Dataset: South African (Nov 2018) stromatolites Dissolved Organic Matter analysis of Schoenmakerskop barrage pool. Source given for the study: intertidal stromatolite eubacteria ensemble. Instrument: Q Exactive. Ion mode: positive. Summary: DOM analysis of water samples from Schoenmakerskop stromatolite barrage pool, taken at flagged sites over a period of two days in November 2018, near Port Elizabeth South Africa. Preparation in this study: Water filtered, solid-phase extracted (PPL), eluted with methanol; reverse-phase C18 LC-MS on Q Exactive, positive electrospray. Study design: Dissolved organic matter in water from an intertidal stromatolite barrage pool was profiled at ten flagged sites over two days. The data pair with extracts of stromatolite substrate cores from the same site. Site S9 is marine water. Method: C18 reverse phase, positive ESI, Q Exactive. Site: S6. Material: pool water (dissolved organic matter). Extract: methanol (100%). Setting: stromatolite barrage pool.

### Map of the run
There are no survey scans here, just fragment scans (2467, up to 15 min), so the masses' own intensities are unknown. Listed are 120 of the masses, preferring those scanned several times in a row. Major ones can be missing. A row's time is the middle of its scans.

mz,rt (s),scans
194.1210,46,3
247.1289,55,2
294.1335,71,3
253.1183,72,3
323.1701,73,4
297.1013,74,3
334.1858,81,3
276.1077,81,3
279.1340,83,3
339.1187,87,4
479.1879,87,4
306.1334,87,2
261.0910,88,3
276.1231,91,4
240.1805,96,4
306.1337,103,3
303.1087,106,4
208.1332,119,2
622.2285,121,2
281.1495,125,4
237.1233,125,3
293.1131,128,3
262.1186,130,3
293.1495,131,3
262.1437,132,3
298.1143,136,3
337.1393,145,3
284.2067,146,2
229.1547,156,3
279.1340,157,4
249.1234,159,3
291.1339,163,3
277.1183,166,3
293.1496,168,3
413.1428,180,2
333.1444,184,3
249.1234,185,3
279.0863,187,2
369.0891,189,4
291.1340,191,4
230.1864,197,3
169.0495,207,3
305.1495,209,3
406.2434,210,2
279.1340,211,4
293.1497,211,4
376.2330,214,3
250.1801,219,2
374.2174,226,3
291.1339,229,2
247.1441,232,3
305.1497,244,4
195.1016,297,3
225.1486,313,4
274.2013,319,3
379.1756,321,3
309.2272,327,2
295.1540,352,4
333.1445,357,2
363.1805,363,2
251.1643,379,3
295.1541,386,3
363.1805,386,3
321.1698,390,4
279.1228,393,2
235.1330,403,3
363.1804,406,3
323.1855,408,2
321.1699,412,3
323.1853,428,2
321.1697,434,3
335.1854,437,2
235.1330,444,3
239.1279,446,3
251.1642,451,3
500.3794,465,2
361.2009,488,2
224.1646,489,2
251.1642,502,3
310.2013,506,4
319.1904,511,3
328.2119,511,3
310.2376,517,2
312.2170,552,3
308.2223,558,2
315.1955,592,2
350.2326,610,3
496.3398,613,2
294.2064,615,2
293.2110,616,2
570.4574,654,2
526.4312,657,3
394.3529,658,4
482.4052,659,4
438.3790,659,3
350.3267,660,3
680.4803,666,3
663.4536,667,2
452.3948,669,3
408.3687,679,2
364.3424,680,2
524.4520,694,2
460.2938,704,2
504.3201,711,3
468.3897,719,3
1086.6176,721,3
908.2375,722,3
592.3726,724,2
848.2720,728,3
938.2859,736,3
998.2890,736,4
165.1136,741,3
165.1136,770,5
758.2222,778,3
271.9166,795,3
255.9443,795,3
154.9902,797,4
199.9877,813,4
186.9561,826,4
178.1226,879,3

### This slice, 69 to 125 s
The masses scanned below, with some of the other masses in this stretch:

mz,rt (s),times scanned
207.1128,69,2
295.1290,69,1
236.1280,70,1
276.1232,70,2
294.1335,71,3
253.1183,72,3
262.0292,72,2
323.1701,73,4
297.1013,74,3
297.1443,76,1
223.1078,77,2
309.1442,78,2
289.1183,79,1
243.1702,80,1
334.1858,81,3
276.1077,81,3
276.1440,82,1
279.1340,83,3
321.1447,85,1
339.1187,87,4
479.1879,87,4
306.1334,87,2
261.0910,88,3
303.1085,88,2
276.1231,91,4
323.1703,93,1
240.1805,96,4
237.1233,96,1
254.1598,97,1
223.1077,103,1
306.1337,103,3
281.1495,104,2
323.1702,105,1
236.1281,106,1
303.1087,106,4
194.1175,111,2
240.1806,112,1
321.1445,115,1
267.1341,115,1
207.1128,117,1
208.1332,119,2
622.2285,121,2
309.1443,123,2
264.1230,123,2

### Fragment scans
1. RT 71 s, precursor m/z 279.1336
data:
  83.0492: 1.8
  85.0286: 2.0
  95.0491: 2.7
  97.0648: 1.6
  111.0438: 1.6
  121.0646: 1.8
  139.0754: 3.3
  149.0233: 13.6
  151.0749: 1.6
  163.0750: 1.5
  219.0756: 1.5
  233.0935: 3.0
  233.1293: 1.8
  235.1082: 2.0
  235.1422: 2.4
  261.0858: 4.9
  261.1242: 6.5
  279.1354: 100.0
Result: Ion C14H19N2O4+, likely [M+H]+ of C14H18N2O4; structure open. This scan alone may not settle the call. Estimated probability 0.72.
Fragment ions:
  83.0492 C5H7O+
  85.0286 C4H5O2+
  95.0491 C6H7O+
  97.0648 C6H9O+
  111.0438 C6H7O2+
  121.0646 C8H9O+
  139.0754 C8H11O2+
  149.0233 C8H5O3+
  151.0749 C9H11O2+
  163.0750 C10H11O2+
  219.0756 C11H11N2O3+ (loss of C3H8O)
  235.1082 C12H15N2O3+ (loss of C2H4O)
  261.1242 C14H17N2O3+ (loss of H2O)
  279.1354 C14H19N2O4+ (precursor)

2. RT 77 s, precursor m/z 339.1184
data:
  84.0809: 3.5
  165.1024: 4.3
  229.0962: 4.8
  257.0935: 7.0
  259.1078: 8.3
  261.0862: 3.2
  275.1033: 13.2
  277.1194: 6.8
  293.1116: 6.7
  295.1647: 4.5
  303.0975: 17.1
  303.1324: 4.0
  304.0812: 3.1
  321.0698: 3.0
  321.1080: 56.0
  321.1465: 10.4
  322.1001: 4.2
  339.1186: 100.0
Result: Ion C15H19N2O7+, likely [M+H]+ of C15H18N2O7; structure open. Estimated probability 0.70.
Fragment ions:
  84.0809 C5H10N+
  165.1024 C9H13N2O+
  229.0962 C13H13N2O2+
  259.1078 C14H15N2O3+ (loss of CH4O4)
  261.0862 C13H13N2O4+ (loss of C2H6O3)
  275.1033 C14H15N2O4+ (loss of CH2O2 + H2O)
  303.0975 C15H15N2O5+ (loss of 2 H2O)
  304.0812 C15H14NO6+ (loss of H2O + NH3)
  321.1080 C15H17N2O6+ (loss of H2O)
  339.1186 C15H19N2O7+ (precursor)

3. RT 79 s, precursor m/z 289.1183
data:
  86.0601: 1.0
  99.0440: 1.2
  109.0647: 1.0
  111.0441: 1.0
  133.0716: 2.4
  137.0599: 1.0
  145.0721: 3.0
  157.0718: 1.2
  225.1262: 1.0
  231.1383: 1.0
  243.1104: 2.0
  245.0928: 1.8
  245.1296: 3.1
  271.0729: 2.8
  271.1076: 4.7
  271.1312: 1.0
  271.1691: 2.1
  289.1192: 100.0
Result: Ion formula probably C15H17N2O4+. This scan alone may not settle the call.

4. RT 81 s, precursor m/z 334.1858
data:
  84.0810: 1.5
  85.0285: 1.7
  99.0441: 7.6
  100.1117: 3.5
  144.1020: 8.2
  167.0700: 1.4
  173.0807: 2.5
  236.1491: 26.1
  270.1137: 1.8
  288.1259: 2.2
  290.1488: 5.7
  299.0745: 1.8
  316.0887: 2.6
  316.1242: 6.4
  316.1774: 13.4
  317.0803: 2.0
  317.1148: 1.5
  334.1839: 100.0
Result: By mass alone: 173.0807 C8H13O4+, 144.1020 C7H14NO2+, 100.1117 C6H14N+, 99.0441 C5H7O2+, 85.0285 C4H5O2+, 84.0810 C5H10N+. Formula: undetermined. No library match.

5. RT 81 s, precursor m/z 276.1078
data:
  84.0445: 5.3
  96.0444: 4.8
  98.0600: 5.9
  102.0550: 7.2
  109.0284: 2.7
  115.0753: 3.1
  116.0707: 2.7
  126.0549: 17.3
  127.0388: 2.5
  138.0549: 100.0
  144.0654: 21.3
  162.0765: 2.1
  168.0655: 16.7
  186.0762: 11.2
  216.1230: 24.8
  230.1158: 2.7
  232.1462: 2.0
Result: Composition C11H18NO7+; not identified further. Estimated probability 1.00. Likely class: Organooxygen compounds.
Fragment ions:
  84.0445 C4H6NO+
  96.0444 C5H6NO+
  98.0600 C5H8NO+
  102.0550 C4H8NO2+
  126.0549 C6H8NO2+
  138.0549 C7H8NO2+
  144.0654 C6H10NO3+
  168.0655 C8H10NO3+
  186.0762 C8H12NO4+ (loss of C3H6O3)

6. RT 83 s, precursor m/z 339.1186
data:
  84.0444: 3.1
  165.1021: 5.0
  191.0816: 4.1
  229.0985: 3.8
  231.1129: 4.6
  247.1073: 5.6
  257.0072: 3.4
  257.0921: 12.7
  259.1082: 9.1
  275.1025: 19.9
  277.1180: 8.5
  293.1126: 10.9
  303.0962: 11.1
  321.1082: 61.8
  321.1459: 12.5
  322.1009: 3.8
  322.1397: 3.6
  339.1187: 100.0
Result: Ion C15H19N2O7+, likely [M+H]+ of C15H18N2O7; structure open. Estimated probability 0.70.
Fragment ions:
  84.0444 C4H6NO+
  165.1021 C9H13N2O+
  191.0816 C10H11N2O2+
  231.1129 C13H15N2O2+
  247.1073 C13H15N2O3+ (loss of C2H4O4)
  257.0921 C14H13N2O3+
  259.1082 C14H15N2O3+ (loss of CH4O4)
  275.1025 C14H15N2O4+ (loss of CH2O2 + H2O)
  277.1180 C14H17N2O4+ (loss of CH2O3)
  293.1126 C14H17N2O5+ (loss of CH2O2)
  321.1082 C15H17N2O6+ (loss of H2O)
  339.1187 C15H19N2O7+ (precursor)

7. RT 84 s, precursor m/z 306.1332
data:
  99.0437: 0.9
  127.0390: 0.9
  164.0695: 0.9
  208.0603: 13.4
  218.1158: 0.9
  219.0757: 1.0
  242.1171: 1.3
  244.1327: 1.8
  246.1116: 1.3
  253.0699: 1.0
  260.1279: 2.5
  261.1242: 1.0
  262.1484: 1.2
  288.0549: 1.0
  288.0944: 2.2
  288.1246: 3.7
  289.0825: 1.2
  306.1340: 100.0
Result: Ion C16H20NO5+, likely [M+H]+ of C16H19NO5; structure open. Estimated probability 0.72.
Fragment ions:
  99.0437 C5H7O2+
  127.0390 C6H7O3+
  208.0603 C10H10NO4+ (loss of C6H10O)
  242.1171 C15H16NO2+ (loss of CH2O2 + H2O)
  244.1327 C15H18NO2+ (loss of CH2O3)
  246.1116 C14H16NO3+ (loss of C2H4O2)
  260.1279 C15H18NO3+ (loss of CH2O2)
  306.1340 C16H20NO5+ (precursor)
Chance of each structure for C16H19NO5 [M+H]+:
  CCCCC1(O)CC(=O)OCc2c1cc1n(c2=O)CCC1=O (0.17)
  other (0.83)

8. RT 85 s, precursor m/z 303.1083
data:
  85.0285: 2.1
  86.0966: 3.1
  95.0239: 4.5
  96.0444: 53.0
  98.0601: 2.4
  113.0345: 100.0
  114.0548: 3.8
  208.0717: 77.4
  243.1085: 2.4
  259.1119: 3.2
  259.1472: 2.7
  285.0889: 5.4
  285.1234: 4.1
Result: Ranked ion formulas (unconfirmed): C14H15N4O4+ 0.51. If right, neutral C14H14N4O4, [M+H]+. Assuming C14H15N4O4+: peaks explained: 208.0717 C9H10N3O3+, 113.0345 C4H5N2O2+, 96.0444 C5H6NO+, 95.0239 C4H3N2O+. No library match.

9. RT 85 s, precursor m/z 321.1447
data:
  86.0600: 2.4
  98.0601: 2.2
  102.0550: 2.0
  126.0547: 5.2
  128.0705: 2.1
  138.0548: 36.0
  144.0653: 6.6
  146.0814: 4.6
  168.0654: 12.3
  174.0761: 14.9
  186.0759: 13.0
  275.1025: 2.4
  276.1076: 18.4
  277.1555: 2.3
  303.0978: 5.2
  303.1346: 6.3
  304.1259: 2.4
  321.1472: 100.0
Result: Neutral losses: H2O to 303.1346. By mass alone: 174.0761 C7H12NO4+, 168.0654 C8H10NO3+, 146.0814 C6H12NO3+, 144.0653 C6H10NO3+, 138.0548 C7H8NO2+, 128.0705 C6H10NO2+, 126.0547 C6H8NO2+, 102.0550 C4H8NO2+, 98.0601 C5H8NO+, 86.0600 C4H8NO+. Formula: undetermined. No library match.

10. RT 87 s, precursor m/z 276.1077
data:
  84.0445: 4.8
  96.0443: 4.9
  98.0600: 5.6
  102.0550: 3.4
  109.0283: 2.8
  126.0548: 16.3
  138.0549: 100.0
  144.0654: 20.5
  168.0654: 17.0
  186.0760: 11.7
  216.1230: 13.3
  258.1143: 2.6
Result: Composition C11H18NO7+; not identified further. Estimated probability 1.00. Likely class: Organooxygen compounds.
Fragment ions:
  84.0445 C4H6NO+
  96.0443 C5H6NO+
  98.0600 C5H8NO+
  126.0548 C6H8NO2+
  138.0549 C7H8NO2+
  144.0654 C6H10NO3+
  168.0654 C8H10NO3+
  186.0760 C8H12NO4+ (loss of C3H6O3)

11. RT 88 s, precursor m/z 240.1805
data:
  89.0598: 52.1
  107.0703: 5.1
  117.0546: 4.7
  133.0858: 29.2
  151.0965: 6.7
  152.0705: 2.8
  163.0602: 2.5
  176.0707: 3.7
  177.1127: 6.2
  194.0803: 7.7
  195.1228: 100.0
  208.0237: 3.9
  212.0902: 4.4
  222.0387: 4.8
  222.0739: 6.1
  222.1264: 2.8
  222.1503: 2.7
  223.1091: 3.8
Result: Ion C10H26NO5+, likely [M+NH4]+ of C10H22O5; structure open. Estimated probability 0.92. Likely class: Organooxygen compounds.
Fragment ions:
  89.0598 C4H9O2+
  107.0703 C4H11O3+
  117.0546 C5H9O3+
  151.0965 C6H15O4+ (loss of C4H11NO)
  177.1127 C8H17O4+
  195.1228 C8H19O5+ (loss of C2H7N)
Chance of each structure for C10H22O5 [M+NH4]+:
  3,6,9,12-Tetraoxatetradecan-1-ol, CCOCCOCCOCCOCCO (0.43)
  other (0.57)

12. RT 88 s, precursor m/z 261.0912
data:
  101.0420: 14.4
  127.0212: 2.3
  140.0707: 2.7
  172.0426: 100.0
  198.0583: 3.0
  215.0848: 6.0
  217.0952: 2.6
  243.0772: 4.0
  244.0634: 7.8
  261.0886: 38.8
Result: Ion C10H17N2O4S+, likely [M+H]+ of C10H16N2O4S; structure open. Estimated probability 0.93. Likely class: Carboxylic acids and derivatives.
Fragment ions:
  101.0420 C5H9S+
  172.0426 C7H10NO2S+ (loss of C3H7NO2)
  215.0848 C9H15N2O2S+ (loss of CH2O2)
  244.0634 C10H14NO4S+ (loss of NH3)
  261.0886 C10H17N2O4S+ (precursor)

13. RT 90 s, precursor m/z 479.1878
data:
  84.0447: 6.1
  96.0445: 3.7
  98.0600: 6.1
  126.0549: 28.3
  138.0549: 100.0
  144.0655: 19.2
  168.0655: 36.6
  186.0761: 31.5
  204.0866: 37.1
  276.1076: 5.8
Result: [M+H-H2O]+ of C19H32N2O13; probably (NAG)(NAM)-None, CC(=O)NC1C(OC2C(CO)OC(O)C(NC(C)=O)C2OC(C)C(=O)O)OC(CO)C(O)C1O or a near isomer. Estimated probability 0.82. Likely class: Organooxygen compounds.
Fragment ions:
  84.0447 C4H6NO+
  98.0600 C5H8NO+
  126.0549 C6H8NO2+
  138.0549 C7H8NO2+
  144.0655 C6H10NO3+
  168.0655 C8H10NO3+
  186.0761 C8H12NO4+
  204.0866 C8H14NO5+
  276.1076 C11H18NO7+
Chance of each structure:
  (NAG)(NAM)-None, CC(=O)NC1C(OC2C(CO)OC(O)C(NC(C)=O)C2OC(C)C(=O)O)OC(CO)C(O)C1O as [M+H-H2O]+ (0.48)
  (NAG)(anNAM)-None, CC(=O)NC1C(OC2C3COC(O3)C(NC(C)=O)C2OC(C)C(=O)O)OC(CO)C(O)C1O as [M+H]+ (0.07)
  beta-MurNAc-(1->4)-GlcpNAc, CC(=O)NC1C(O)OC(CO)C(OC2OC(CO)C(O)C(OC(C)C(=O)O)C2NC(C)=O)C1O as [M+H-H2O]+ (0.07)
  CC(=O)NC1C(OC(=O)C(C)OC2C(O)C(CO)OC(O)C2NC(C)=O)OC(CO)C(O)C1O as [M+H-H2O]+ (0.03)
  other (0.35)

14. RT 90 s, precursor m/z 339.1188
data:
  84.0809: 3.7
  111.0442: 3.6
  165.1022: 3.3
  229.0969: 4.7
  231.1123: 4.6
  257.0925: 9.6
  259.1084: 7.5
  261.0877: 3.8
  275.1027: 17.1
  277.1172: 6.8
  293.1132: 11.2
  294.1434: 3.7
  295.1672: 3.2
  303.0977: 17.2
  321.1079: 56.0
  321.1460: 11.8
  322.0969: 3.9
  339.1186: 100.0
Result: Ion C15H19N2O7+, likely [M+H]+ of C15H18N2O7; structure open. Estimated probability 0.71.
Fragment ions:
  84.0809 C5H10N+
  111.0442 C6H7O2+
  165.1022 C9H13N2O+
  229.0969 C13H13N2O2+
  231.1123 C13H15N2O2+
  257.0925 C14H13N2O3+
  259.1084 C14H15N2O3+ (loss of CH4O4)
  261.0877 C13H13N2O4+ (loss of C2H6O3)
  275.1027 C14H15N2O4+ (loss of CH2O2 + H2O)
  277.1172 C14H17N2O4+ (loss of CH2O3)
  293.1132 C14H17N2O5+ (loss of CH2O2)
  303.0977 C15H15N2O5+ (loss of 2 H2O)
  321.1079 C15H17N2O6+ (loss of H2O)
  339.1186 C15H19N2O7+ (precursor)

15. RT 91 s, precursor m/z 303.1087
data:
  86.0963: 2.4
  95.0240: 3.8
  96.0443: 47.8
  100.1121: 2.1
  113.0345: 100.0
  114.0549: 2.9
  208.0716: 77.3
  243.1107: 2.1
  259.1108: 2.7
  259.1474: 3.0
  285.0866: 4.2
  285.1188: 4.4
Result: Formula C14H14N4O4 ([M+H]+), rings plus double bonds: 10. No structure assigned.
Fragment ions:
  96.0443 C5H6NO+
  113.0345 C4H5N2O2+
  208.0716 C9H10N3O3+ (loss of C5H5NO)

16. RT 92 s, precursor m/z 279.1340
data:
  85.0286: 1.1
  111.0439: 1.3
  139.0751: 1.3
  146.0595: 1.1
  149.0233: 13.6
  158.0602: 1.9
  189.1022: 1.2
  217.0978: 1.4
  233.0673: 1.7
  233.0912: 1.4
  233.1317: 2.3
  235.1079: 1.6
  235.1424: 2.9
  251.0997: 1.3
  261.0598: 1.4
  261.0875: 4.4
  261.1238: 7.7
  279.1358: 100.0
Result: Neutral losses: H2O to 261.1238, C2H6O to 233.0912. By mass alone: 146.0595 C9H8NO+, 111.0439 C6H7O2+, 85.0286 C4H5O2+. Formula: undetermined. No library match.

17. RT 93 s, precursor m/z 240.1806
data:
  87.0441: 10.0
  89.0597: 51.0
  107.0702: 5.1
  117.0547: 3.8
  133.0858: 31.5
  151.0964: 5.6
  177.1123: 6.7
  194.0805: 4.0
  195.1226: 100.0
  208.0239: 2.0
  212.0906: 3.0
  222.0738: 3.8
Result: Ion C10H26NO5+, likely [M+NH4]+ of C10H22O5; structure open. Estimated probability 0.94.
Fragment ions:
  87.0441 C4H7O2+
  89.0597 C4H9O2+
  107.0702 C4H11O3+
  151.0964 C6H15O4+ (loss of C4H11NO)
  177.1123 C8H17O4+
  195.1226 C8H19O5+ (loss of C2H7N)
Chance of each structure for C10H22O5 [M+NH4]+:
  3,6,9,12-Tetraoxatetradecan-1-ol, CCOCCOCCOCCOCCO (0.43)
  other (0.57)

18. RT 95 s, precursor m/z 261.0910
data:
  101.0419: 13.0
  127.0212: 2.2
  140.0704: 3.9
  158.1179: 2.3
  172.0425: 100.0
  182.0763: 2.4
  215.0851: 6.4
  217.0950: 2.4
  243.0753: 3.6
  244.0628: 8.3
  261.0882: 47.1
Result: Ion C10H17N2O4S+, likely [M+H]+ of C10H16N2O4S; structure open. Estimated probability 0.93. Likely class: Carboxylic acids and derivatives.
Fragment ions:
  101.0419 C5H9S+
  172.0425 C7H10NO2S+ (loss of C3H7NO2)
  215.0851 C9H15N2O2S+ (loss of CH2O2)
  244.0628 C10H14NO4S+ (loss of NH3)
  261.0882 C10H17N2O4S+ (precursor)

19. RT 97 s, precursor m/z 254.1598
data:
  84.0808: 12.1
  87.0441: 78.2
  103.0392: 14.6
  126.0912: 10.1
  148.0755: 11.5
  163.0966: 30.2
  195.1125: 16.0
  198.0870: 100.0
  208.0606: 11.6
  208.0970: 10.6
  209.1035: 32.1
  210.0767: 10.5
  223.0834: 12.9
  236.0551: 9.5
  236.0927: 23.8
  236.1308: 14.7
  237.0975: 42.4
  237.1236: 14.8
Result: Neutral losses: C3H9NO2 to 163.0966. By mass alone: 163.0966 C7H15O4+. Formula: undetermined. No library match.

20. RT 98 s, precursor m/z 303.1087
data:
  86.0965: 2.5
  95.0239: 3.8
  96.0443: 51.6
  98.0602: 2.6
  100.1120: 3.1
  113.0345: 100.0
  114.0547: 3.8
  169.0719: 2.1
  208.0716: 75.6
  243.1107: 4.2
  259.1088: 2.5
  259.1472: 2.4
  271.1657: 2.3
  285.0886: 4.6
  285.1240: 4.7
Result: Formula only (level 4): C14H14N4O4, [M+H]+.
Fragment ions:
  96.0443 C5H6NO+
  113.0345 C4H5N2O2+
  208.0716 C9H10N3O3+ (loss of C5H5NO)

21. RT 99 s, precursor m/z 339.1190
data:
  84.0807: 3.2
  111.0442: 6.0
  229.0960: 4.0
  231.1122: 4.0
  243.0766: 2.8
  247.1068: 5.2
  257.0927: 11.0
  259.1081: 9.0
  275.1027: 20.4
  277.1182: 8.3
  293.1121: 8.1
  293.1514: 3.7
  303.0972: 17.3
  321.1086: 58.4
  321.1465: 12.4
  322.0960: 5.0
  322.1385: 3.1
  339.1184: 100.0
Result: Ion C15H19N2O7+, likely [M+H]+ of C15H18N2O7; structure open. Estimated probability 0.71.
Fragment ions:
  84.0807 C5H10N+
  111.0442 C6H7O2+
  229.0960 C13H13N2O2+
  231.1122 C13H15N2O2+
  243.0766 C13H11N2O3+
  247.1068 C13H15N2O3+ (loss of C2H4O4)
  257.0927 C14H13N2O3+
  259.1081 C14H15N2O3+ (loss of CH4O4)
  275.1027 C14H15N2O4+ (loss of CH2O2 + H2O)
  277.1182 C14H17N2O4+ (loss of CH2O3)
  293.1121 C14H17N2O5+ (loss of CH2O2)
  303.0972 C15H15N2O5+ (loss of 2 H2O)
  321.1086 C15H17N2O6+ (loss of H2O)
  339.1184 C15H19N2O7+ (precursor)

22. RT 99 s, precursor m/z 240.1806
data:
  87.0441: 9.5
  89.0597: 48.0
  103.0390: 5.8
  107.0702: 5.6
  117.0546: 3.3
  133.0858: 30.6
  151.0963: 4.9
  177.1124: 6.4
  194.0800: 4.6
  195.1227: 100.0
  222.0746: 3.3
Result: Ion C10H26NO5+, likely [M+NH4]+ of C10H22O5; structure open. Estimated probability 0.94.
Fragment ions:
  87.0441 C4H7O2+
  89.0597 C4H9O2+
  103.0390 C4H7O3+
  107.0702 C4H11O3+
  151.0963 C6H15O4+ (loss of C4H11NO)
  177.1124 C8H17O4+
  195.1227 C8H19O5+ (loss of C2H7N)
Chance of each structure for C10H22O5 [M+NH4]+:
  3,6,9,12-Tetraoxatetradecan-1-ol, CCOCCOCCOCCOCCO (0.43)
  other (0.57)

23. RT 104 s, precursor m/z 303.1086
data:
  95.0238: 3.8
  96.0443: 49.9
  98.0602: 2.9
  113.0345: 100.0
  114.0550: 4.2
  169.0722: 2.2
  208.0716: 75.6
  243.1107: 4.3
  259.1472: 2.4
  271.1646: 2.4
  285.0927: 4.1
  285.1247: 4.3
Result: Ion C14H15N4O4+; neutral C14H14N4O4, RDBE 10; structure open.
Fragment ions:
  96.0443 C5H6NO+
  113.0345 C4H5N2O2+
  114.0550 C5H8NO2+
  208.0716 C9H10N3O3+ (loss of C5H5NO)

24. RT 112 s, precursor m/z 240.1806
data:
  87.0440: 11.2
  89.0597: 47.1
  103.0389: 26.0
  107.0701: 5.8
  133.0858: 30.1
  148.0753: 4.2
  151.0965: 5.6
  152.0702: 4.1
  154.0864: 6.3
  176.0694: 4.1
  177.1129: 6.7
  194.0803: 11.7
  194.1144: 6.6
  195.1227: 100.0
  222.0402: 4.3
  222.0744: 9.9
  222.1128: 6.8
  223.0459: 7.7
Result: Ion C10H26NO5+, likely [M+NH4]+ of C10H22O5; structure open. Estimated probability 0.90. Likely class: Organooxygen compounds.
Fragment ions:
  87.0440 C4H7O2+
  89.0597 C4H9O2+
  103.0389 C4H7O3+
  107.0701 C4H11O3+
  151.0965 C6H15O4+ (loss of C4H11NO)
  177.1129 C8H17O4+
  195.1227 C8H19O5+ (loss of C2H7N)
Chance of each structure for C10H22O5 [M+NH4]+:
  3,6,9,12-Tetraoxatetradecan-1-ol, CCOCCOCCOCCOCCO (0.43)
  other (0.57)

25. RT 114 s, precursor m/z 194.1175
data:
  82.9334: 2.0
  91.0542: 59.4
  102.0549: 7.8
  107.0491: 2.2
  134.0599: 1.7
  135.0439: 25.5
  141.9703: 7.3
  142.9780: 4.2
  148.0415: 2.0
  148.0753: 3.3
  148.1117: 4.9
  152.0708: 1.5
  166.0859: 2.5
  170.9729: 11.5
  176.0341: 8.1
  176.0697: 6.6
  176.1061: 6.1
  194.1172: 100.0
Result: Composition C11H16NO2+; not identified further. Estimated probability 1.00.
Fragment ions:
  91.0542 C7H7+
  102.0549 C4H8NO2+ (loss of C7H8)
  135.0439 C8H7O2+ (loss of C3H9N)
  148.0753 C9H10NO+ (loss of C2H6O)
  148.1117 C10H14N+ (loss of CH2O2)
  166.0859 C9H12NO2+ (loss of C2H4)
  176.1061 C11H14NO+ (loss of H2O)
  194.1172 C11H16NO2+ (precursor)
Chance of each structure for C11H16NO2 [M]+:
  benzyl-(carboxymethyl)-dimethylazanium, C[N+](C)(CC(=O)O)Cc1ccccc1 (0.06)
  (4-carboxyphenyl)methyl-trimethylazanium, C[N+](C)(C)Cc1ccc(C(=O)O)cc1 (0.04)
  other (0.90)

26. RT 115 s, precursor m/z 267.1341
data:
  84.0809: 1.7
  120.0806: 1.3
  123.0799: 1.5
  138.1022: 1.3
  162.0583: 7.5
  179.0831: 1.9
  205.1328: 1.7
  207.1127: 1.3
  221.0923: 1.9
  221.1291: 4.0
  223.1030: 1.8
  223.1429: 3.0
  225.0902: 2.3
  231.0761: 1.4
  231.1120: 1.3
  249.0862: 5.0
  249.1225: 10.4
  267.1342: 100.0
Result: Composition C13H19N2O4+; not identified further. Another ion of the same compound would help confirm this. Estimated probability 0.98.
Fragment ions:
  84.0809 C5H10N+
  120.0806 C8H10N+
  205.1328 C12H17N2O+ (loss of CH2O3)
  207.1127 C11H15N2O2+ (loss of C2H4O2)
  221.0923 C11H13N2O3+ (loss of C2H6O)
  221.1291 C12H17N2O2+ (loss of CH2O2)
  231.1120 C13H15N2O2+ (loss of 2 H2O)
  249.1225 C13H17N2O3+ (loss of H2O)
  267.1342 C13H19N2O4+ (precursor)

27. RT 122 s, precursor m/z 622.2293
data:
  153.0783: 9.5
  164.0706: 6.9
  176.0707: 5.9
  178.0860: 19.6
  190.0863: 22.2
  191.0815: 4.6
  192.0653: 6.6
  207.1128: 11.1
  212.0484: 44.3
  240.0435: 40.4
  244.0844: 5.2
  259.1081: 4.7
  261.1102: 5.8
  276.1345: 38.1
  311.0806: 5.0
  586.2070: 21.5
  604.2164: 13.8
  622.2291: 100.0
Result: C30H36F3N3O6P+ fits the precursor's mass; [M+H]+ of C30H35F3N3O6P. Structure not assigned.
Fragment ions:
  164.0706 C9H10NO2+
  178.0860 C10H12NO2+
  190.0863 C11H12NO2+
  192.0653 C10H10NO3+
  207.1128 C11H15N2O2+
  244.0844 C9H15N3O3P+
  261.1102 C13H16F3O2+
  586.2070 C30H32F3N3O4P+ (loss of 2 H2O)
  604.2164 C30H34F3N3O5P+ (loss of H2O)
  622.2291 C30H36F3N3O6P+ (precursor)

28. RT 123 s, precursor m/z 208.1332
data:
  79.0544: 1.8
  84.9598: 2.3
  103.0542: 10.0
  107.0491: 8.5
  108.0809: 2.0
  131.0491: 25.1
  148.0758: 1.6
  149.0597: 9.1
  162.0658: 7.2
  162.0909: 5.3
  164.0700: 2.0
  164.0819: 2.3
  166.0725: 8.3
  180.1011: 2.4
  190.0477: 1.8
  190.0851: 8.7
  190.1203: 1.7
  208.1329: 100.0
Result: Composition C12H18NO2+; not identified further. Estimated probability 1.00.
Fragment ions:
  79.0544 C6H7+
  103.0542 C8H7+
  107.0491 C7H7O+
  108.0809 C7H10N+
  131.0491 C9H7O+
  148.0758 C9H10NO+ (loss of C3H8O)
  149.0597 C9H9O2+ (loss of C3H9N)
  162.0909 C10H12NO+ (loss of C2H6O)
  180.1011 C10H14NO2+ (loss of C2H4)
  208.1329 C12H18NO2+ (precursor)

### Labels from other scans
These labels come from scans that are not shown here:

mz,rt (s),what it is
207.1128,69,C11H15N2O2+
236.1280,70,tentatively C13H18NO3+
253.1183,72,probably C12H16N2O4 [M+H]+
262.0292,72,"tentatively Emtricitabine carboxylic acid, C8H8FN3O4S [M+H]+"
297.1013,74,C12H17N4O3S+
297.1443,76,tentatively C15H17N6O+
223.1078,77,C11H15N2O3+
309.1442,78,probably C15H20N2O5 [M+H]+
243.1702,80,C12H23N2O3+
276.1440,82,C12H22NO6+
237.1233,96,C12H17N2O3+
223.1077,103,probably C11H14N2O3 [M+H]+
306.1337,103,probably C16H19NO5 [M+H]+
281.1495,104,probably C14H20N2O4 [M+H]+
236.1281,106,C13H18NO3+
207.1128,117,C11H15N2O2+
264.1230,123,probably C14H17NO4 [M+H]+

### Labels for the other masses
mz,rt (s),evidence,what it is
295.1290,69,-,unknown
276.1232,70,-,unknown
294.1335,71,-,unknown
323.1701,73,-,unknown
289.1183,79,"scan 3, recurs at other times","tentatively C15H17N2O4+ (perhaps background, or a peak's tail)"
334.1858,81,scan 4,unknown
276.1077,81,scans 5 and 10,C11H18NO7+
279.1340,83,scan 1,probably C14H18N2O4 [M+H]+
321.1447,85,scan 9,unknown
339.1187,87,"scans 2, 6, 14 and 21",probably C15H18N2O7 [M+H]+
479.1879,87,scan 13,"likely (NAG)(NAM)-None or an isomer, C19H32N2O13 [M+H-H2O]+"
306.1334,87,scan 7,probably C16H19NO5 [M+H]+
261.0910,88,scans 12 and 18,probably C10H16N2O4S [M+H]+
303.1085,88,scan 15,probably C14H14N4O4 [M+H]+
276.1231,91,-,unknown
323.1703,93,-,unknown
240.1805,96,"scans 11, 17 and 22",probably C10H22O5 [M+NH4]+
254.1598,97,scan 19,unknown
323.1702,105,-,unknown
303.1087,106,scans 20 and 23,probably C14H14N4O4 [M+H]+
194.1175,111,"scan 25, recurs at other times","C11H16NO2+ (perhaps background, or a peak's tail)"
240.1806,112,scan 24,probably C10H22O5 [M+NH4]+
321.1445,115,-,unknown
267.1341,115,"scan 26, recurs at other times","probably C13H19N2O4+ (perhaps background, or a peak's tail)"
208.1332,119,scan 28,C12H18NO2+
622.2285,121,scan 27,probably C30H35F3N3O6P [M+H]+
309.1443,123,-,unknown